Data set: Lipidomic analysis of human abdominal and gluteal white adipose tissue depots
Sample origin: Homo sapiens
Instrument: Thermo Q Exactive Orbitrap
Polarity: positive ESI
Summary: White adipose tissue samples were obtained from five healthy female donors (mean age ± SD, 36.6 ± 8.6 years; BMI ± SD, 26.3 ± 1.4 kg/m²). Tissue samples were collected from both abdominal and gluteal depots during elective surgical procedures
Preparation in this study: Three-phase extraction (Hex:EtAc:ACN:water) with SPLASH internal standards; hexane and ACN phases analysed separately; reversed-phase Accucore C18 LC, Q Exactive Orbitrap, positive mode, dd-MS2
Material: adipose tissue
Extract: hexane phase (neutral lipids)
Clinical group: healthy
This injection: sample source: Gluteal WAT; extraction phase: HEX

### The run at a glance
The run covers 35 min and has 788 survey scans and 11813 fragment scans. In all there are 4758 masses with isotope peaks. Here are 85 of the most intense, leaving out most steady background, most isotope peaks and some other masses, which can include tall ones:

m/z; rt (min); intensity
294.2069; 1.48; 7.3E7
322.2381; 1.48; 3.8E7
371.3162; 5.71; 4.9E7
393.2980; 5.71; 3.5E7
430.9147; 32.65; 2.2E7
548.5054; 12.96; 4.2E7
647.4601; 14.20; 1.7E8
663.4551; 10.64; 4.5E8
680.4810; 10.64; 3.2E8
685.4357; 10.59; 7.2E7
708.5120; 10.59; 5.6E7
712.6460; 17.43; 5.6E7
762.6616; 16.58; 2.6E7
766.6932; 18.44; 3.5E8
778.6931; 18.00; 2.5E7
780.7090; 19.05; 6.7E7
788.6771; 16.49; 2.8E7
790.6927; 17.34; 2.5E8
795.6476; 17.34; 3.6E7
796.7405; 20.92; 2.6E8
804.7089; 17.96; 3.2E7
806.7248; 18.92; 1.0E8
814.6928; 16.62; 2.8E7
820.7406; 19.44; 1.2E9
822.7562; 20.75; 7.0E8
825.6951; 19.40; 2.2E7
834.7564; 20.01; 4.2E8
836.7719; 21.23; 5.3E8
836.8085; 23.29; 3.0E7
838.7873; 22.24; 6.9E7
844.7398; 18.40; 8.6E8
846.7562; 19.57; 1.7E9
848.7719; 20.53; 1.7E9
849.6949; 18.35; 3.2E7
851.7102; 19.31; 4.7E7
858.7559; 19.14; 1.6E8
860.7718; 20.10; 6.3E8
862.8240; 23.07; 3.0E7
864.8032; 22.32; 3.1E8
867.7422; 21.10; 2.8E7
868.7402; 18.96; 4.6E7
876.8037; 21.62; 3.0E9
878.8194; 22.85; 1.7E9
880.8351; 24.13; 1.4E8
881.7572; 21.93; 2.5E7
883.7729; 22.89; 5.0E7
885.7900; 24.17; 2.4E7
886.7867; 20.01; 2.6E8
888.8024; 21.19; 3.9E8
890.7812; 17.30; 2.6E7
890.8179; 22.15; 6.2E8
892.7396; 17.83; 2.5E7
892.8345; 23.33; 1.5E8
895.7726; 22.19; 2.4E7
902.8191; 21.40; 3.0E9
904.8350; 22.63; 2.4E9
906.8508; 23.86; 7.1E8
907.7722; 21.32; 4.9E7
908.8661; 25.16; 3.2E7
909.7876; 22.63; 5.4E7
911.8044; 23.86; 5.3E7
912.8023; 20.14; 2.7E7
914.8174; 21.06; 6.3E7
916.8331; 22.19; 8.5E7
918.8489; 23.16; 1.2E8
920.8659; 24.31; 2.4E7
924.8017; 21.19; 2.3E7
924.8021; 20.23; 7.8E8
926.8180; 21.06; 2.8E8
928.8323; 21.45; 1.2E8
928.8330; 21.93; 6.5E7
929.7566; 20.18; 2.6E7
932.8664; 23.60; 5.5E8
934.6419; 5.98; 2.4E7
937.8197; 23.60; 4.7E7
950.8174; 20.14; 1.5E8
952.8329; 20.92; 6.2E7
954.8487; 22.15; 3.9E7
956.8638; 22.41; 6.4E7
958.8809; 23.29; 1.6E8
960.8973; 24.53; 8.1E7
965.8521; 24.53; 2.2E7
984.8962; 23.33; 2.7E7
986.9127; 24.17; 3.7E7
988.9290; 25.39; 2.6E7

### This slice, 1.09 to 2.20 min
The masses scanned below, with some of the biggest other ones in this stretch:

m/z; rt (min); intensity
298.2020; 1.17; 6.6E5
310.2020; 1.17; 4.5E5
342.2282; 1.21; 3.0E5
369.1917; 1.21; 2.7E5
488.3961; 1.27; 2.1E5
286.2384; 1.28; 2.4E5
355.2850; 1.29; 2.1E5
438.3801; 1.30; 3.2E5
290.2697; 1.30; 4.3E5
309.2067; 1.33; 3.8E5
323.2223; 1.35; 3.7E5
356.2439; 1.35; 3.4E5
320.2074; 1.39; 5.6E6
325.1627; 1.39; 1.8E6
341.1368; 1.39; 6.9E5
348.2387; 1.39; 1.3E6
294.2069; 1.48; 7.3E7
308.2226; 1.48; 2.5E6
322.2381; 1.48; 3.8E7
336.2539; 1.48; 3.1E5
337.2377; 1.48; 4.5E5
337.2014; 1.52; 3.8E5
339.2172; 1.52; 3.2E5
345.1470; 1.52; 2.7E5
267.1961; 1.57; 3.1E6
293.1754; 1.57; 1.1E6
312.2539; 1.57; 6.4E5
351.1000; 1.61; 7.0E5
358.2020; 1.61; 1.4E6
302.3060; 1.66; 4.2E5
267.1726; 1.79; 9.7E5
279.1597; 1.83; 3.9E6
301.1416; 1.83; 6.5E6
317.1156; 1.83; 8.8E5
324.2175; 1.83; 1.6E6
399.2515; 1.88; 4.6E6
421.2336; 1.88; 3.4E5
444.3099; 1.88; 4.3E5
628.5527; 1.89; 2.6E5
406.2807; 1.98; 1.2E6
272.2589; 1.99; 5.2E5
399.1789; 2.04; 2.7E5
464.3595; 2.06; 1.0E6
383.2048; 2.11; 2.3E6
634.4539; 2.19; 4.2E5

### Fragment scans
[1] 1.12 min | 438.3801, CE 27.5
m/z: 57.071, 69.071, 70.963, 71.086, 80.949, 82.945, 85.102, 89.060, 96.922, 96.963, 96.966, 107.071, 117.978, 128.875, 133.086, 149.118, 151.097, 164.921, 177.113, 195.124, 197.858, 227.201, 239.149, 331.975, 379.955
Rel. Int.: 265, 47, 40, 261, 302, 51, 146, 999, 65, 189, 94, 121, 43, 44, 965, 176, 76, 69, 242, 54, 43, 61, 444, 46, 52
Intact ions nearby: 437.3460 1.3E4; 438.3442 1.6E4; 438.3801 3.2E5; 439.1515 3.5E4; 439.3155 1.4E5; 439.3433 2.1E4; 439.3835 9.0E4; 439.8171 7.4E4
Likely formula C23H48O6 ([M+NH4]+, ion C23H52NO6+). (p = 0.94). Likely class: Organooxygen compounds.
Annotated peaks:
  57.071 = C4H9+
  69.071 = C5H9+
  71.086 = C5H11+
  85.102 = C6H13+
  107.071 = C4H11O3+
  151.097 = C6H15O4+
  195.124 = C8H19O5+
  239.149 = C10H23O6+

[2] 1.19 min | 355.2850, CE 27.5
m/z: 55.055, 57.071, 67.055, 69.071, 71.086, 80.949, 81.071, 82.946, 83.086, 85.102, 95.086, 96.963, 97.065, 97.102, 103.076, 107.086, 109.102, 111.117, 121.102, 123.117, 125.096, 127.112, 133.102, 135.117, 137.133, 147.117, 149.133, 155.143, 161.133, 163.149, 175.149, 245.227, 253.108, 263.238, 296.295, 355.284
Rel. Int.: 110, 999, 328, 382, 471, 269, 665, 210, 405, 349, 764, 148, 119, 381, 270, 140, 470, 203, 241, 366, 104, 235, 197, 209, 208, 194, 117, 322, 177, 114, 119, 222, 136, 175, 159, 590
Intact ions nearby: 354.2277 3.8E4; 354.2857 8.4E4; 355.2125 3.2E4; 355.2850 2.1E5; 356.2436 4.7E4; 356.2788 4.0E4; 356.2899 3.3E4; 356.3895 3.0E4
Composition C21H39O4+; not identified further. Possibly formed in the source. (p = 1.00).
Annotated peaks:
  55.055 = C4H7+
  57.071 = C4H9+
  67.055 = C5H7+
  69.071 = C5H9+
  71.086 = C5H11+
  81.071 = C6H9+
  83.086 = C6H11+
  85.102 = C6H13+
  95.086 = C7H11+
  97.065 = C6H9O+
  97.102 = C7H13+
  103.076 = C5H11O2+
  107.086 = C8H11+
  109.102 = C8H13+
  111.117 = C8H15+
  125.096 = C8H13O+
  127.112 = C8H15O+
  133.102 = C10H13+
  137.133 = C10H17+
  147.117 = C11H15+
  155.143 = C10H19O+
  161.133 = C12H17+
  163.149 = C12H19+
  175.149 = C13H19+
  245.227 = C18H29+
  263.238 = C18H31O+ (loss of C3H8O3)
  355.284 = C21H39O4+ (precursor)

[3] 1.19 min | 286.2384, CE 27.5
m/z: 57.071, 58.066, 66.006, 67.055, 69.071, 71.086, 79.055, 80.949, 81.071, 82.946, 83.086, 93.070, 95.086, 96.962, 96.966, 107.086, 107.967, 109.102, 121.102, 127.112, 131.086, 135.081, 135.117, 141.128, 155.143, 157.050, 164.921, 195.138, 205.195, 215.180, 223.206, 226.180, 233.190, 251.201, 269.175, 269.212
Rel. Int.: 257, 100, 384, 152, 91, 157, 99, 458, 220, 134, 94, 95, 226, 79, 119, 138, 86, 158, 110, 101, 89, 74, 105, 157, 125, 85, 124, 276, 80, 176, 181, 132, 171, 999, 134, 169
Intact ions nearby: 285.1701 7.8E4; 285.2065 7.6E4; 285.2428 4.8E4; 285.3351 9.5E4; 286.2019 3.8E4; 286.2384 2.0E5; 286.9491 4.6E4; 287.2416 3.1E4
Likely formula C16H28O3 ([M+NH4]+, ion C16H32NO3+). (p = 0.92).
Annotated peaks:
  57.071 = C4H9+
  67.055 = C5H7+
  69.071 = C5H9+
  71.086 = C5H11+
  79.055 = C6H7+
  81.071 = C6H9+
  83.086 = C6H11+
  93.070 = C7H9+
  95.086 = C7H11+
  107.086 = C8H11+
  109.102 = C8H13+
  127.112 = C8H15O+
  131.086 = C10H11+
  135.081 = C9H11O+
  141.128 = C9H17O+
  155.143 = C10H19O+
  205.195 = C15H25+
  215.180 = C16H23+
  223.206 = C15H27O+ (loss of CH5NO2)
  226.180 = C13H24NO2+ (loss of C3H8O)
  233.190 = C16H25O+ (loss of 2 H2O + NH3)
  251.201 = C16H27O2+ (loss of H2O + NH3)
  269.212 = C16H29O3+ (loss of NH3)

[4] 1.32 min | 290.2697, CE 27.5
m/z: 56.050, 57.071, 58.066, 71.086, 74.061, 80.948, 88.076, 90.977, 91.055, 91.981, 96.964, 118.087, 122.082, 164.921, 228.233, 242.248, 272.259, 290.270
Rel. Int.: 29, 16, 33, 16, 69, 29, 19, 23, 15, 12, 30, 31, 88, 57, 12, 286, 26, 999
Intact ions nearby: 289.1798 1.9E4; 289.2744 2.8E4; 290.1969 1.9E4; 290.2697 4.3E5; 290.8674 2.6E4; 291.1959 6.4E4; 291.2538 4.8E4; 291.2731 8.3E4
Likely formula C16H35NO3 ([M+H]+, ion C16H36NO3+). (p = 0.87). Likely class: Organonitrogen compounds.
Chance of each structure for C16H35NO3 [M+H]+:
  N,N-bis(2-hydroxyethyl)dodecan-1-amine oxide, CCCCCCCCCCCC[N+]([O-])(CCO)CCO: 0.49
  something else: 0.51
Annotated peaks:
  56.050 = C3H6N+
  57.071 = C4H9+
  58.066 = C3H8N+
  71.086 = C5H11+
  74.061 = C3H8NO+
  88.076 = C4H10NO+
  91.055 = C7H7+
  118.087 = C5H12NO2+
  122.082 = C4H12NO3+
  228.233 = C14H30NO+ (loss of C2H6O2)
  242.248 = C15H32NO+ (loss of CH4O2)
  272.259 = C16H34NO2+ (loss of H2O)
  290.270 = C16H36NO3+ (precursor)

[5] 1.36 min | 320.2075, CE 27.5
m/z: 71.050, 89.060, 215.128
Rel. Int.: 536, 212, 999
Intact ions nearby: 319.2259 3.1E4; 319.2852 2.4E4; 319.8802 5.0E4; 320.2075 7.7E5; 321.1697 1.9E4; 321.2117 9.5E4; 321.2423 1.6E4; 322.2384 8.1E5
Composition C15H30NO6+; not identified further. (p = 1.00).
Annotated peaks:
  71.050 = C4H7O+
  89.060 = C4H9O2+
  215.128 = C11H19O4+

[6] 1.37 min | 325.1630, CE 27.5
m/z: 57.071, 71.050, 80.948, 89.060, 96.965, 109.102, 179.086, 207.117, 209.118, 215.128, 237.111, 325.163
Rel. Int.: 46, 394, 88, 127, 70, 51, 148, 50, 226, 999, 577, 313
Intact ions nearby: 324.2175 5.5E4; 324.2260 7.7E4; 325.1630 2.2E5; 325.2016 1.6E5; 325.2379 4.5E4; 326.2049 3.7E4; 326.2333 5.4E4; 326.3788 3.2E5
Elutes with scan 5, and together they fit one molecule, C15H26O6, as [M+NH4]+ there and [M+Na]+ here. [M+Na]+ of C15H26O6, probably Tributyrin (C4:0), CCCC(=O)OCC(COC(=O)CCC)OC(=O)CCC. (p = 0.82) The spectrum may be mixed.
Chance of each structure for C15H26O6 [M+Na]+:
  Tributyrin (C4:0), CCCC(=O)OCC(COC(=O)CCC)OC(=O)CCC: 0.82
  1,1-di(butanoyloxy)propyl butanoate, CCCC(=O)OC(CC)(OC(=O)CCC)OC(=O)CCC: 0.04
  2,3-bis(2-methylpropanoyloxy)propyl 2-methylpropanoate, CC(C)C(=O)OCC(COC(=O)C(C)C)OC(=O)C(C)C: 0.03
  something else: 0.11
Annotated peaks:
  57.071 = C4H9+
  71.050 = C4H7O+ (*C(=O)CCC)
  89.060 = C4H9O2+ (*OC(=O)CCC)
  109.102 = C8H13+
  209.118 = C12H17O3+
  215.128 = C11H19O4+
  237.111 = C11H18NaO4+ (loss of C4H8O2)
  325.163 = C15H26NaO6+ (precursor)

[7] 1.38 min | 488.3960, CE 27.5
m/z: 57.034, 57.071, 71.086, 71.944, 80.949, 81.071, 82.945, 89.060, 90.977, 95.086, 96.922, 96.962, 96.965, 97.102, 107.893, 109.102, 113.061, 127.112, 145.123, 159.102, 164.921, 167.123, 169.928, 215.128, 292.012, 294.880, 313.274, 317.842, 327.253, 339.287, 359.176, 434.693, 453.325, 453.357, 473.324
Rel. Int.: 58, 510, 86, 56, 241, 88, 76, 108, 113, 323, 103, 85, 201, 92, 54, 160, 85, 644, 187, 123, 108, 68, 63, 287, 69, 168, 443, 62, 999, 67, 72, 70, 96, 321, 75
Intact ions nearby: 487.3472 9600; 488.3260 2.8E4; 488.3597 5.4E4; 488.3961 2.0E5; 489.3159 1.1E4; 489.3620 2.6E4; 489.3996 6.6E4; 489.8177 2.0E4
Tentative composition C27H54NO6+.
Annotated peaks:
  57.034 = C3H5O+
  57.071 = C4H9+
  71.086 = C5H11+
  81.071 = C6H9+
  95.086 = C7H11+
  97.102 = C7H13+
  109.102 = C8H13+
  113.061 = C6H9O2+
  127.112 = C8H15O+
  145.123 = C8H17O2+
  159.102 = C8H15O3+
  215.128 = C11H19O4+
  327.253 = C19H35O4+

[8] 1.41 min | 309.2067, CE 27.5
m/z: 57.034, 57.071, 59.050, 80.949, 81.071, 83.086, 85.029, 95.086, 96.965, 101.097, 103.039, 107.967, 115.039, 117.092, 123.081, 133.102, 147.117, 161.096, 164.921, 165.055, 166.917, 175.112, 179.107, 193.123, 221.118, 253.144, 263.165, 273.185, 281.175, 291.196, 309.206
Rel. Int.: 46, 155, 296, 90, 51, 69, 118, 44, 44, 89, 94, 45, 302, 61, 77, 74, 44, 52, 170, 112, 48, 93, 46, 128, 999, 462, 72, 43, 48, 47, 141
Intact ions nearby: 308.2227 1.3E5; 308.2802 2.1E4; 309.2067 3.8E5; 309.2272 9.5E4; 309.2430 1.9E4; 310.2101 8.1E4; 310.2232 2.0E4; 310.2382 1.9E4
Composition C18H29O4+; not identified further. (p = 0.98).
Annotated peaks:
  57.034 = C3H5O+
  57.071 = C4H9+
  59.050 = C3H7O+
  81.071 = C6H9+
  83.086 = C6H11+
  85.029 = C4H5O2+
  95.086 = C7H11+
  101.097 = C6H13O+
  103.039 = C4H7O3+
  115.039 = C5H7O3+
  117.092 = C6H13O2+
  123.081 = C8H11O+
  133.102 = C10H13+
  147.117 = C11H15+
  161.096 = C11H13O+
  165.055 = C9H9O3+
  175.112 = C12H15O+
  179.107 = C11H15O2+
  193.123 = C12H17O2+
  221.118 = C13H17O3+ (loss of C5H12O)
  253.144 = C14H21O4+ (loss of C4H8)
  263.165 = C16H23O3+ (loss of C2H6O)
  273.185 = C18H25O2+ (loss of 2 H2O)
  281.175 = C16H25O4+ (loss of C2H4)
  291.196 = C18H27O3+ (loss of H2O)
  309.206 = C18H29O4+ (precursor)

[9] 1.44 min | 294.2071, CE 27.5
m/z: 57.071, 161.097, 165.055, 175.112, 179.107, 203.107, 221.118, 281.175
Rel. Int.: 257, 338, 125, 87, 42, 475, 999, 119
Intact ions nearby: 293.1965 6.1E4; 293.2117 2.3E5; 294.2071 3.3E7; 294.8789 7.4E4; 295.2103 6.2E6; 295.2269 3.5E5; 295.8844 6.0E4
Composition C17H28NO3+; not identified further. (p = 1.00). Likely class: Benzene and substituted derivatives.
Annotated peaks:
  57.071 = C4H9+
  161.097 = C11H13O+
  165.055 = C9H9O3+
  175.112 = C12H15O+
  179.107 = C11H15O2+
  221.118 = C13H17O3+ (loss of C4H11N)

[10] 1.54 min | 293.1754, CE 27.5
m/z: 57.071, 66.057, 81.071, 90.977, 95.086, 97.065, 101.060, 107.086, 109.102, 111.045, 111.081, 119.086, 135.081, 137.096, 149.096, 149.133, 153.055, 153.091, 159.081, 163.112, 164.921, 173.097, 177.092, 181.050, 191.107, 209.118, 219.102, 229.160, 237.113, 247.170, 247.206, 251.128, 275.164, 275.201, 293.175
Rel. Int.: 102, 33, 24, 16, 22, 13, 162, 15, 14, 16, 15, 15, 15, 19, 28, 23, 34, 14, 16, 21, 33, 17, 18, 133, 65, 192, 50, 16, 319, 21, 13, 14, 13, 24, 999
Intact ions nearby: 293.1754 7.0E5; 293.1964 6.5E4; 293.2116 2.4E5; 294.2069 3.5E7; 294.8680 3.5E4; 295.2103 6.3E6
Composition C17H25O4+; not identified further. (p = 0.99).
Annotated peaks:
  57.071 = C4H9+
  81.071 = C6H9+
  95.086 = C7H11+
  97.065 = C6H9O+
  101.060 = C5H9O2+
  107.086 = C8H11+
  109.102 = C8H13+
  111.045 = C6H7O2+
  111.081 = C7H11O+
  119.086 = C9H11+
  135.081 = C9H11O+
  137.096 = C9H13O+
  149.096 = C10H13O+
  153.055 = C8H9O3+
  153.091 = C9H13O2+
  159.081 = C11H11O+
  163.112 = C11H15O+
  173.097 = C12H13O+
  177.092 = C11H13O2+
  181.050 = C9H9O4+
  191.107 = C12H15O2+
  209.118 = C12H17O3+ (loss of C5H8O)
  219.102 = C13H15O3+ (loss of C4H10O)
  229.160 = C16H21O+ (loss of CH2O2 + H2O)
  237.113 = C13H17O4+ (loss of C4H8)
  247.170 = C16H23O2+ (loss of CH2O2)
  251.128 = C14H19O4+ (loss of C3H6)
  293.175 = C17H25O4+ (precursor)

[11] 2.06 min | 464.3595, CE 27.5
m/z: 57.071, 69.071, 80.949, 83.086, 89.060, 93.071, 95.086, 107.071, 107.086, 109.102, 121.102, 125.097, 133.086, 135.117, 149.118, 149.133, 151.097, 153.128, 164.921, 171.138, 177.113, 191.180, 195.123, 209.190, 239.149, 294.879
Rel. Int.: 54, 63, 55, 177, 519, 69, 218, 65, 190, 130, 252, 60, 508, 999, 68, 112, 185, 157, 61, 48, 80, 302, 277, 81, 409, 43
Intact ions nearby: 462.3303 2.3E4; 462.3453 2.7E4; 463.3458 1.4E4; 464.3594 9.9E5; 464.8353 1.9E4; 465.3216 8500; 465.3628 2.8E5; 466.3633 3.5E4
Tentative composition C24H50NO7+. This spectrum alone may not be enough to confirm it. (p = 0.81).
Chance of each structure for C24H46O7 [M+NH4]+:
  Tetraethylene glycol di(2-ethylhexanoate), CCCCC(CC)C(=O)OCCOCCOCCOCCOC(=O)C(CC)CCCC: 0.48
  2-[2-[2-(2-octanoyloxyethoxy)ethoxy]ethoxy]ethyl octanoate, CCCCCCCC(=O)OCCOCCOCCOCCOC(=O)CCCCCCC: 0.03
  something else: 0.49
Annotated peaks:
  57.071 = C4H9+
  69.071 = C5H9+
  83.086 = C6H11+
  93.071 = C7H9+
  95.086 = C7H11+
  107.071 = C4H11O3+
  107.086 = C8H11+
  109.102 = C8H13+
  125.097 = C8H13O+
  151.097 = C6H15O4+
  153.128 = C10H17O+
  171.138 = C10H19O2+
  191.180 = C14H23+
  195.123 = C8H19O5+
  209.190 = C14H25O+
  239.149 = C10H23O6+

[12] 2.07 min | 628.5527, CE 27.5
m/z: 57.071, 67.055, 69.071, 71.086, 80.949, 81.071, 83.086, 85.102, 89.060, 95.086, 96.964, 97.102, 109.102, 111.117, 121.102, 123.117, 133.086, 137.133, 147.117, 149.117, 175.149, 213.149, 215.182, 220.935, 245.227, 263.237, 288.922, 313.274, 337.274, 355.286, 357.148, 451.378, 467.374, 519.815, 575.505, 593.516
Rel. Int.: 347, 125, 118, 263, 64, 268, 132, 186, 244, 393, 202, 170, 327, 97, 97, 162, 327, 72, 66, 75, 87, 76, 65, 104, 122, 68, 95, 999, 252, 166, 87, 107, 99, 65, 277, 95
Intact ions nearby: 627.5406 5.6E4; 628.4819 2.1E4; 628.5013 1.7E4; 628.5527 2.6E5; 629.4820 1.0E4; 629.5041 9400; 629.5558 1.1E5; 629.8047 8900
Tentative composition C37H74NO6+.
Annotated peaks:
  57.071 = C4H9+
  67.055 = C5H7+
  69.071 = C5H9+
  71.086 = C5H11+
  81.071 = C6H9+
  83.086 = C6H11+
  85.102 = C6H13+
  95.086 = C7H11+
  97.102 = C7H13+
  109.102 = C8H13+
  111.117 = C8H15+
  137.133 = C10H17+
  147.117 = C11H15+
  175.149 = C13H19+
  213.149 = C12H21O3+
  245.227 = C18H29+
  313.274 = C19H37O3+
  337.274 = C21H37O3+
  355.286 = C21H39O4+
  575.505 = C37H67O4+ (loss of 2 H2O + NH3)
  593.516 = C37H69O5+ (loss of H2O + NH3)

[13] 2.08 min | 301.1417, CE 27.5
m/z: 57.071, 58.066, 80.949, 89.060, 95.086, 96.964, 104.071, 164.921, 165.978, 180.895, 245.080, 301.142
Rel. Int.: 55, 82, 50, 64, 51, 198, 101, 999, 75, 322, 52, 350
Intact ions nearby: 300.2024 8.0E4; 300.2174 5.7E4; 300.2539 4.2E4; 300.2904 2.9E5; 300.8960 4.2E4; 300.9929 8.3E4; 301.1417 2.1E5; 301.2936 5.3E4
Tentative composition C16H22NaO4+. The spectrum may be mixed.

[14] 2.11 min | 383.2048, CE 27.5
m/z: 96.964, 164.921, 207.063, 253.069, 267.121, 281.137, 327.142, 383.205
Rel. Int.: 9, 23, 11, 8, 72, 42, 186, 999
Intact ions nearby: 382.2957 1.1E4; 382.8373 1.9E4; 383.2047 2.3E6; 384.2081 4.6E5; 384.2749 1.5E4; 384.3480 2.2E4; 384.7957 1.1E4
[M+Na]+ of C18H32O7, probably Tributyl citrate, CCCCOC(=O)CC(O)(CC(=O)OCCCC)C(=O)OCCCC. (p = 0.88). Likely class: Carboxylic acids and derivatives.
Chance of each structure for C18H32O7 [M+Na]+:
  Tributyl citrate, CCCCOC(=O)CC(O)(CC(=O)OCCCC)C(=O)OCCCC: 0.88
  tris(2-methylpropyl) 2-hydroxypropane-1,2,3-tricarboxylate, CC(C)COC(=O)CC(O)(CC(=O)OCC(C)C)C(=O)OCC(C)C: 0.06
  something else: 0.06
Annotated peaks:
  207.063 = C9H12NaO4+
  253.069 = C10H14NaO6+
  267.121 = C12H20NaO5+
  281.137 = C13H22NaO5+
  327.142 = C14H24NaO7+ (loss of C4H8)
  383.205 = C18H32NaO7+ (precursor)

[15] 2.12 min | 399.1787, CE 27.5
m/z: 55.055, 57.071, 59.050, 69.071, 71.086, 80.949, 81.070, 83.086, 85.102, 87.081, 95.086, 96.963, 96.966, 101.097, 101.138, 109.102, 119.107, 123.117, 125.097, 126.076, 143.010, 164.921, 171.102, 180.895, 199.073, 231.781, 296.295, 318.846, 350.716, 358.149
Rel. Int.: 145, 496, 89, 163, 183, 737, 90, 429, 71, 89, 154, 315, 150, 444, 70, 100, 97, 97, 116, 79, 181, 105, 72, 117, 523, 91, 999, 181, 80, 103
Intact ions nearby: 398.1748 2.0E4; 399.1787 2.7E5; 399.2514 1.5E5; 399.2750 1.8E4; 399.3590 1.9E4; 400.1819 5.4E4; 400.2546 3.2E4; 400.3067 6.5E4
Composition C18H32KO7+; not identified further. (p = 0.97). Likely class: Carboxylic acids and derivatives. This ion alone may not settle the call.
Annotated peaks:
  55.055 = C4H7+
  57.071 = C4H9+
  59.050 = C3H7O+
  69.071 = C5H9+
  71.086 = C5H11+
  81.070 = C6H9+
  83.086 = C6H11+
  85.102 = C6H13+
  87.081 = C5H11O+
  95.086 = C7H11+
  101.097 = C6H13O+
  109.102 = C8H13+
  119.107 = C6H15O2+
  125.097 = C8H13O+
  143.010 = C4H8KO3+
  171.102 = C9H15O3+
  199.073 = C8H16KO3+

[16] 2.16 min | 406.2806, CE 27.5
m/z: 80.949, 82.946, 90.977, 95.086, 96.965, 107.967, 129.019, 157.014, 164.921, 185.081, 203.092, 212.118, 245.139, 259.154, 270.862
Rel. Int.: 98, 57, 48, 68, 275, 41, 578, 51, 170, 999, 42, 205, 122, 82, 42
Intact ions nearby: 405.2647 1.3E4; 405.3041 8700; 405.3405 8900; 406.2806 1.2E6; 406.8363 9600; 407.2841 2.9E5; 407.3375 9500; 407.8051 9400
[M+NH4]+ of C20H36O7; a weak lead is CCCCCCOC(=O)C(O)(CC(=O)OCCCC)CC(=O)OCCCC or something close to it. (p = 0.52). Likely class: Carboxylic acids and derivatives.
Chance of each structure for C20H36O7 [M+NH4]+:
  CCCCCCOC(=O)C(O)(CC(=O)OCCCC)CC(=O)OCCCC: 0.41
  CCCCCCOC(=O)CC(O)(CC(=O)OCCCC)C(=O)OCCCC (in silico): 0.07
  something else: 0.52
Annotated peaks:
  95.086 = C7H11+
  129.019 = C5H5O4+
  157.014 = C6H5O5+
  185.081 = C9H13O4+
  203.092 = C9H15O5+
  245.139 = C12H21O5+

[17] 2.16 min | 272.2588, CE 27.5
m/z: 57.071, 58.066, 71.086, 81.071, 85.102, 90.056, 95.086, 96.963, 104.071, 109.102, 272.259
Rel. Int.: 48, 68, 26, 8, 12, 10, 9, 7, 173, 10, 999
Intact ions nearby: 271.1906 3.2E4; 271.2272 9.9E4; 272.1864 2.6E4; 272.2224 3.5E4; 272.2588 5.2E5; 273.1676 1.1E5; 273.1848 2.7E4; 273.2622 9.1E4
[M+H]+ of C16H33NO2; a weak lead is 2-(Dodecyldimethylammonio)acetate, CCCCCCCCCCCC[N+](C)(C)CC(=O)[O-] or something close to it. (p = 0.69).
Annotated peaks:
  57.071 = C4H9+
  58.066 = C3H8N+
  71.086 = C5H11+
  81.071 = C6H9+
  85.102 = C6H13+
  90.056 = C3H8NO2+
  95.086 = C7H11+
  104.071 = C4H10NO2+
  109.102 = C8H13+
  272.259 = C16H34NO2+ (precursor)

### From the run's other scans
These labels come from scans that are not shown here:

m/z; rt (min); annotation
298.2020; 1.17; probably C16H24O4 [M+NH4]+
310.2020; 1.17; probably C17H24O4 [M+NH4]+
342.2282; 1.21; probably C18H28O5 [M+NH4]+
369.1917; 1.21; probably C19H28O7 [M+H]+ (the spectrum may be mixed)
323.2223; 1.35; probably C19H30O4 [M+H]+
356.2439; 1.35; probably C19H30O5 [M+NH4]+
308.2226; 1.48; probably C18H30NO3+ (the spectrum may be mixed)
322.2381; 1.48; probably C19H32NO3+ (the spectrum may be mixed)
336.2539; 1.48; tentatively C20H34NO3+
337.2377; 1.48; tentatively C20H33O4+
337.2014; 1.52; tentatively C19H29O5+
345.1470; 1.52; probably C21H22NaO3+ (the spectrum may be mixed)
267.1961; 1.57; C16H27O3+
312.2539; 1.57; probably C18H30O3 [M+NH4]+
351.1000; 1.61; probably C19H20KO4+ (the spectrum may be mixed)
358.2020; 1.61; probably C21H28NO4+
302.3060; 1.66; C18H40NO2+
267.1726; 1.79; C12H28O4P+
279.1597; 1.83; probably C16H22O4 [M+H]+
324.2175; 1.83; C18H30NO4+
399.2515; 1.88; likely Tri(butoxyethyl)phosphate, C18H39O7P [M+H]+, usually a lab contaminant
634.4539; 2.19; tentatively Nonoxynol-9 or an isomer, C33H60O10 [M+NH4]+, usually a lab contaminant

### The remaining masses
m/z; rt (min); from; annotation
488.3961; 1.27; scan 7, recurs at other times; tentatively C27H54NO6+ (perhaps background, or a peak's tail)
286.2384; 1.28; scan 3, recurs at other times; probably C16H28O3 [M+NH4]+ (perhaps background, or a peak's tail)
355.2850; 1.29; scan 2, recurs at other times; C21H39O4+ (perhaps background, or a peak's tail)
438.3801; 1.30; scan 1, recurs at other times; probably C23H48O6 [M+NH4]+ (perhaps background, or a peak's tail)
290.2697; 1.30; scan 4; probably C16H35NO3 [M+H]+
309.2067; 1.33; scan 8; C18H29O4+
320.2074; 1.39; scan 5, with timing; probably [M+NH4]+ of the molecule that gives 325.1627 (likely Tributyrin (C4:0))
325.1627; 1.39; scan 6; likely Tributyrin (C4:0), C15H26O6 [M+Na]+ (the spectrum may be mixed)
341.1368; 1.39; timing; probably [M+K]+ of the molecule that gives 325.1627 (likely Tributyrin (C4:0))
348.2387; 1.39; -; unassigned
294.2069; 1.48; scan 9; C17H28NO3+
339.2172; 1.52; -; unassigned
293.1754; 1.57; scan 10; C17H25O4+
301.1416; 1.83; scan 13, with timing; probably [M+Na]+ of the molecule that gives 279.1597 (C16H22O4)
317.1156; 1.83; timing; probably [M+K]+ of the molecule that gives 279.1597 (C16H22O4)
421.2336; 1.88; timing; probably [M+Na]+ of the molecule that gives 399.2515 (likely Tri(butoxyethyl)phosphate), usually a lab contaminant
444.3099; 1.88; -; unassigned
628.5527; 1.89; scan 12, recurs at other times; tentatively C37H74NO6+ (perhaps background, or a peak's tail)
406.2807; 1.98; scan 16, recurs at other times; tentatively CCCCCCOC(=O)C(O)(CC(=O)OCCCC)CC(=O)OCCCC or an isomer, C20H36O7 [M+NH4]+, usually a lab contaminant (perhaps background, or a peak's tail)
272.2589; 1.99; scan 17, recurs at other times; tentatively 2-(Dodecyldimethylammonio)acetate or an isomer, C16H33NO2 [M+H]+, usually a lab contaminant (perhaps background, or a peak's tail)
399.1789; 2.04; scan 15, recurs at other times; probably C18H32KO7+ (perhaps background, or a peak's tail)
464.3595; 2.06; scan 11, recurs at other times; tentatively C24H50NO7+ (perhaps background, or a peak's tail)
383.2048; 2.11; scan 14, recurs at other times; likely Tributyl citrate, C18H32O7 [M+Na]+, usually a lab contaminant (perhaps background, or a peak's tail)

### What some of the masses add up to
- At 1.39 min, 3 masses probably come from one molecule, likely Tributyrin (C4:0) (C15H26O6): 325.1627 [M+Na]+, 320.2074 [M+NH4]+ and 341.1368 [M+K]+.
- At 1.83 min, 3 masses probably come from one molecule, C16H22O4: 279.1597 [M+H]+, 301.1416 [M+Na]+ and 317.1156 [M+K]+.
- At 1.88 min, 2 masses probably come from one molecule, likely Tri(butoxyethyl)phosphate (C18H39O7P), usually a lab contaminant: 399.2515 [M+H]+ and 421.2336 [M+Na]+.